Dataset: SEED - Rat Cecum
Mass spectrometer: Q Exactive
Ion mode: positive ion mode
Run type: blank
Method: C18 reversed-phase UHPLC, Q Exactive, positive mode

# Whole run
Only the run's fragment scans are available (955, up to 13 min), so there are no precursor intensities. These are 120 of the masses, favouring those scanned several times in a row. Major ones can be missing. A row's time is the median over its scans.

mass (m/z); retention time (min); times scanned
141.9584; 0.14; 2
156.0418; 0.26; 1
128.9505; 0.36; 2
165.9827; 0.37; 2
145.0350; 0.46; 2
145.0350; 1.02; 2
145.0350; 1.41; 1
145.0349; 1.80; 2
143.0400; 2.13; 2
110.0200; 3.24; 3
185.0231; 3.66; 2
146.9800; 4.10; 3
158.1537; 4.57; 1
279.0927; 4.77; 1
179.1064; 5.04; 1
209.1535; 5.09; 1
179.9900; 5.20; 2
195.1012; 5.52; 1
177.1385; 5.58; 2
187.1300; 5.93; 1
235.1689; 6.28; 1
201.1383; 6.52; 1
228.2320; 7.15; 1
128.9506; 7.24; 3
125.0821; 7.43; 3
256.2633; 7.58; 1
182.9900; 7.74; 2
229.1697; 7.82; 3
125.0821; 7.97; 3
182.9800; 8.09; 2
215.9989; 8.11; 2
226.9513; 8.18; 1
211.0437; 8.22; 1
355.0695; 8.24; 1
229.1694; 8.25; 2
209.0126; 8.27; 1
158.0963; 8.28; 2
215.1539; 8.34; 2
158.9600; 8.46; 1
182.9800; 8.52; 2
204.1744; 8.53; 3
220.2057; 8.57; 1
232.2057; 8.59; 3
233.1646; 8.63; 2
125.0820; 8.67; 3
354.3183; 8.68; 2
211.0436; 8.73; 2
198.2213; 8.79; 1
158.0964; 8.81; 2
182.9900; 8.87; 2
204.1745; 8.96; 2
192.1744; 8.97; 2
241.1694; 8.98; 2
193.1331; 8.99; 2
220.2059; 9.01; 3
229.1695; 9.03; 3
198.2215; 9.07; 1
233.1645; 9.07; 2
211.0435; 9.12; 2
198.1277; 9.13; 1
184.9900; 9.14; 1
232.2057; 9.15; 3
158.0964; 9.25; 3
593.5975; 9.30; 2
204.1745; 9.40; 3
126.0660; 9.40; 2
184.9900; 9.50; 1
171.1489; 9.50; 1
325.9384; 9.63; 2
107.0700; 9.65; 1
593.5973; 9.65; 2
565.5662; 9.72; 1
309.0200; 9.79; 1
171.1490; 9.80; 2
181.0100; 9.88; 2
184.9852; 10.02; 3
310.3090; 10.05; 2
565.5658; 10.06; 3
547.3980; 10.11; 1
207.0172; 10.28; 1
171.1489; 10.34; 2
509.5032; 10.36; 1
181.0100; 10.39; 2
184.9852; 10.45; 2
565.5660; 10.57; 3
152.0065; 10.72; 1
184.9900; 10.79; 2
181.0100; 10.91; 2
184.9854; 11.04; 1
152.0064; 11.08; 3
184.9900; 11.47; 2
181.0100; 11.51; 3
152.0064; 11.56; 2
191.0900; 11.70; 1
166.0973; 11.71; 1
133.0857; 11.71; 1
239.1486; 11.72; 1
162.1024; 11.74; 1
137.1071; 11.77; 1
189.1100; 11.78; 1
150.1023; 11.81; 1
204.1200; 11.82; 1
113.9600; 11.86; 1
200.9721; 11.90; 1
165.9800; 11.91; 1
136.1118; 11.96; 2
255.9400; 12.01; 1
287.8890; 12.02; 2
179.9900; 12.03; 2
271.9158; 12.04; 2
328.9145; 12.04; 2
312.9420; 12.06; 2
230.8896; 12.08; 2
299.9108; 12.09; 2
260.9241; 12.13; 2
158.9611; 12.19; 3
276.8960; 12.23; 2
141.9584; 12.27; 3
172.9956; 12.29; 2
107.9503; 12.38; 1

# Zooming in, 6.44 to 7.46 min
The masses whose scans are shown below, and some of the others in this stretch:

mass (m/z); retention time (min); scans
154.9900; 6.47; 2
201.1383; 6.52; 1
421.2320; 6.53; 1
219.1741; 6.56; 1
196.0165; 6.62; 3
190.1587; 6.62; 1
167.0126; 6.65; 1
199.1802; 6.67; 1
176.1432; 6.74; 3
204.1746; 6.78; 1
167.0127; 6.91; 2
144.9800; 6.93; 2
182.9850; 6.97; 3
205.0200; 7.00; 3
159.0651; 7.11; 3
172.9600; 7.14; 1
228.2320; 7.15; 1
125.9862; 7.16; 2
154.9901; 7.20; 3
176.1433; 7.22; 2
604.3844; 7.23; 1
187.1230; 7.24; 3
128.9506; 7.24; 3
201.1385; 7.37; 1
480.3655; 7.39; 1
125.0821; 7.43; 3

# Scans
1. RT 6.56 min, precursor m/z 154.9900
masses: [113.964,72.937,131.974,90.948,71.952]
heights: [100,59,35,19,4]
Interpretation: Likely inorganic or metal-containing ion. Confidence 0.80.

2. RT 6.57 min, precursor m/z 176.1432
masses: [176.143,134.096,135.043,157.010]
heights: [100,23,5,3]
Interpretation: Composition C12H18N+; not identified further. Confidence 0.99.
Annotated peaks:
  176.143 = precursor
  134.096 = C9H12N+ (C3H6 lost)

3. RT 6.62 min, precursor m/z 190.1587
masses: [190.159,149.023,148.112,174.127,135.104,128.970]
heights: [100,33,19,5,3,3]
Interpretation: Composition C13H20N+; not identified further.

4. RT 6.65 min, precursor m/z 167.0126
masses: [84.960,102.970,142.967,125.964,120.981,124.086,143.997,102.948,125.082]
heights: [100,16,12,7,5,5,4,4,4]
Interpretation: Likely inorganic or metal-containing ion. Confidence 0.80.

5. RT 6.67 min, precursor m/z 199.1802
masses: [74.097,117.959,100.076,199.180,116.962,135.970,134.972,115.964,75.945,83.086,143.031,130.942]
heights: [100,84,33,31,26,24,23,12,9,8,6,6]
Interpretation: Likely formula C11H22N2O ([M+H]+, ion C11H23N2O+).

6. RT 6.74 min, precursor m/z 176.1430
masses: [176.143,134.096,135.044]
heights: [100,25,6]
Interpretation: Composition C12H18N+; not identified further. Confidence 0.99.
Annotated peaks:
  176.143 = precursor
  134.096 = C9H12N+ (C3H6 lost)

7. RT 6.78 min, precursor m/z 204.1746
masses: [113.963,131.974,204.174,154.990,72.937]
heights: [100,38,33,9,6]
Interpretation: Best ion formula, uncertain: C14H22N+. Another ion of the same compound would help confirm this. Some main peaks are unassigned, so the spectrum may be mixed.

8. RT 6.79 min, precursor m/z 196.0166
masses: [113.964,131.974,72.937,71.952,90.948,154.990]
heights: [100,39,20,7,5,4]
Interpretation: Likely inorganic or metal-containing ion. Confidence 0.80.

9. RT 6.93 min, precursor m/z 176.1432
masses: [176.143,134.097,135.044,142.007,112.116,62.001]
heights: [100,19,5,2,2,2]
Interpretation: Composition C12H18N+; not identified further. Confidence 0.99.
Annotated peaks:
  176.143 = precursor
  134.097 = C9H12N+ (C3H6 lost)

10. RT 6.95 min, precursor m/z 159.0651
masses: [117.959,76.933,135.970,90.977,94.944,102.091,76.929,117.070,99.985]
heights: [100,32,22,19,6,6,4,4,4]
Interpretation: Likely inorganic or metal-containing ion. Confidence 0.80.

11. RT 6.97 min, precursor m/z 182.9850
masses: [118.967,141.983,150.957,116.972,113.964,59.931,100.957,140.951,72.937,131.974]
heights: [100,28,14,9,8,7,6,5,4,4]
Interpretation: Likely inorganic or metal-containing ion. Confidence 0.80.

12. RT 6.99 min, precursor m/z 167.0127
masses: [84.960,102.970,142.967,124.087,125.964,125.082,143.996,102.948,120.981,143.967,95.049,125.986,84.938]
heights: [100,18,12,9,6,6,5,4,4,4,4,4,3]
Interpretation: Likely inorganic or metal-containing ion. Confidence 0.80.

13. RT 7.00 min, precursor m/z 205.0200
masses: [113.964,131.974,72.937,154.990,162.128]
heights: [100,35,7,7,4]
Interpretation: Likely inorganic or metal-containing ion. Confidence 0.80.

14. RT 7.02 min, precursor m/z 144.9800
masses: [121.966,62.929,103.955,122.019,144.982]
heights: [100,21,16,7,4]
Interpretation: Likely inorganic or metal-containing ion. A better scan would help confirm this. Confidence 0.78.

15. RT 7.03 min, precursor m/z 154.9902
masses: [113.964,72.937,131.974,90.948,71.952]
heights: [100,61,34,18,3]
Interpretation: Likely inorganic or metal-containing ion. Confidence 0.80.

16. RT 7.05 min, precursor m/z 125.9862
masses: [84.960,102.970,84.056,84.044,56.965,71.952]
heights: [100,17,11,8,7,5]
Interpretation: Reads as calcium adduct ion (CaC3H4NO2+). Confidence 0.65.

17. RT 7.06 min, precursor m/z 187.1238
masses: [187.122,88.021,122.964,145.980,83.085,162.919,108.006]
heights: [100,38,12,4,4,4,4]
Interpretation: Best ion formula, uncertain: C12H15N2+. A better scan would help confirm this.

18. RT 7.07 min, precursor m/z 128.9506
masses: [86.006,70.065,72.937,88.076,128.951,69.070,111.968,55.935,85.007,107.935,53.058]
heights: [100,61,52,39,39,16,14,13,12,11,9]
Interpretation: Reads as iron adduct ion (FeC2H3NO2+). A better scan would help confirm this. Confidence 0.95.

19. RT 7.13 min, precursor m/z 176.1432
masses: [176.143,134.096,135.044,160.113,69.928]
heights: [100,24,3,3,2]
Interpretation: Composition C12H18N+; not identified further. Confidence 1.00.
Annotated peaks:
  176.143 = precursor
  160.113 = C11H14N+ (CH4 lost)
  134.096 = C9H12N+ (C3H6 lost)

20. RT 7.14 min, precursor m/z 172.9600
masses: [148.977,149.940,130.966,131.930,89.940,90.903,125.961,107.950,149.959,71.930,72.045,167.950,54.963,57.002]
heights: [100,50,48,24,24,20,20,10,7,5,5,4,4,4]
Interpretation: Likely inorganic or metal-containing ion. Confidence 0.80.

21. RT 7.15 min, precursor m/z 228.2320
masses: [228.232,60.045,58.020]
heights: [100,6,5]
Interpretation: Composition C14H30NO+; not identified further. A better scan would help confirm this. Confidence 0.91.
Annotated peaks:
  228.232 = precursor
  60.045 = C2H6NO+
Chance of each structure for C14H29NO [M+H]+:
  8% CC(=O)NCCCCCCCCCC(C)C (in silico)
  4% N-dodecylacetamide, CCCCCCCCCCCCNC(C)=O
  88% other

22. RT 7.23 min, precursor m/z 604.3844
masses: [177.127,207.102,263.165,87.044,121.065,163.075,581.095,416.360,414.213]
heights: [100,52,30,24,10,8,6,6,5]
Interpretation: [M+NH4]+ of C34H50O8, probably Cc1cc(CCC(=O)OCCOCCOCCOC(=O)CCc2cc(C)c(O)c(C(C)(C)C)c2)cc(C(C)(C)C)c1O. Confidence 0.84. Class: Benzene and substituted derivatives.
Annotated peaks:
  414.213 = C20H32NO8+
  263.165 = C16H23O3+ from *CCOC(=O)CCc1cc(C)c(O)c(C(C)(C)C)c1
  207.102 = C12H15O3+
  177.127 = C12H17O+ from *Cc1cc(C)c(O)c(C(C)(C)C)c1
  163.075 = C10H11O2+
  121.065 = C8H9O+
  87.044 = C4H7O2+
Chance of each structure for C34H50O8 [M+NH4]+:
  84% Cc1cc(CCC(=O)OCCOCCOCCOC(=O)CCc2cc(C)c(O)c(C(C)(C)C)c2)cc(C(C)(C)C)c1O
  16% other

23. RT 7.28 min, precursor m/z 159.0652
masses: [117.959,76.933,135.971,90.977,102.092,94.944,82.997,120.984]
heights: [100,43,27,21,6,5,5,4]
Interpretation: Likely inorganic or metal-containing ion. Confidence 0.80.

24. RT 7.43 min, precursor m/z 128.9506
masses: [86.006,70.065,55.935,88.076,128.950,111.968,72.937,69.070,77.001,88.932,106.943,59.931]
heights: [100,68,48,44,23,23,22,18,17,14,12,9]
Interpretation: Reads as iron adduct ion (FeC2H3NO2+). A better scan would help confirm this. Confidence 0.95.

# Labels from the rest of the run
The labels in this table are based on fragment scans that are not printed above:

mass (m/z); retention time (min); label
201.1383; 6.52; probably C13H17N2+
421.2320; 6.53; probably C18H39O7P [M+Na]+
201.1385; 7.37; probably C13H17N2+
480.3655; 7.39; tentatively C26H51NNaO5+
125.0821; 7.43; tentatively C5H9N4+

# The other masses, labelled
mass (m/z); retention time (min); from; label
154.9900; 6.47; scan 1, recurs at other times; probably an inorganic or metal-containing ion (perhaps background, or a peak's tail)
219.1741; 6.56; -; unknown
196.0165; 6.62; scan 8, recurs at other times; probably an inorganic or metal-containing ion (perhaps background, or a peak's tail)
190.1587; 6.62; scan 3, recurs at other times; probably C13H20N+ (perhaps background, or a peak's tail)
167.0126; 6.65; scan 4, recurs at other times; probably an inorganic or metal-containing ion (perhaps background, or a peak's tail)
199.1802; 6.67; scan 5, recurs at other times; probably C11H22N2O [M+H]+ (perhaps background, or a peak's tail)
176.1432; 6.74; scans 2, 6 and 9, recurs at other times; C12H18N+ (perhaps background, or a peak's tail)
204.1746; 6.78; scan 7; tentatively C14H22N+ (the spectrum may be mixed)
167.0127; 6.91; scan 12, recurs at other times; probably an inorganic or metal-containing ion (perhaps background, or a peak's tail)
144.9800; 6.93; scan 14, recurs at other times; probably an inorganic or metal-containing ion (perhaps background, or a peak's tail)
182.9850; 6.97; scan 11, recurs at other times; probably an inorganic or metal-containing ion (perhaps background, or a peak's tail)
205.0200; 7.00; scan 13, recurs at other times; probably an inorganic or metal-containing ion (perhaps background, or a peak's tail)
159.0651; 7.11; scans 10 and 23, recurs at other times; probably an inorganic or metal-containing ion (perhaps background, or a peak's tail)
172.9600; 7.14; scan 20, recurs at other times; probably an inorganic or metal-containing ion (perhaps background, or a peak's tail)
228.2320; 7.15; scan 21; probably C14H30NO+
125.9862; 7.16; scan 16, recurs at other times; probably a calcium adduct ion (perhaps background, or a peak's tail)
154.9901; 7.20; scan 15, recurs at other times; probably an inorganic or metal-containing ion (perhaps background, or a peak's tail)
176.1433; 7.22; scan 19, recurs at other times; C12H18N+ (perhaps background, or a peak's tail)
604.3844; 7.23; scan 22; likely Cc1cc(CCC(=O)OCCOCCOCCOC(=O)CCc2cc(C)c(O)c(C(C)(C)C)c2)cc(C(C)(C)C)c1O, C34H50O8 [M+NH4]+, usually a lab contaminant
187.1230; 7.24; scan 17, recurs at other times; tentatively C12H15N2+ (perhaps background, or a peak's tail)
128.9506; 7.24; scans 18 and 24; probably an iron adduct ion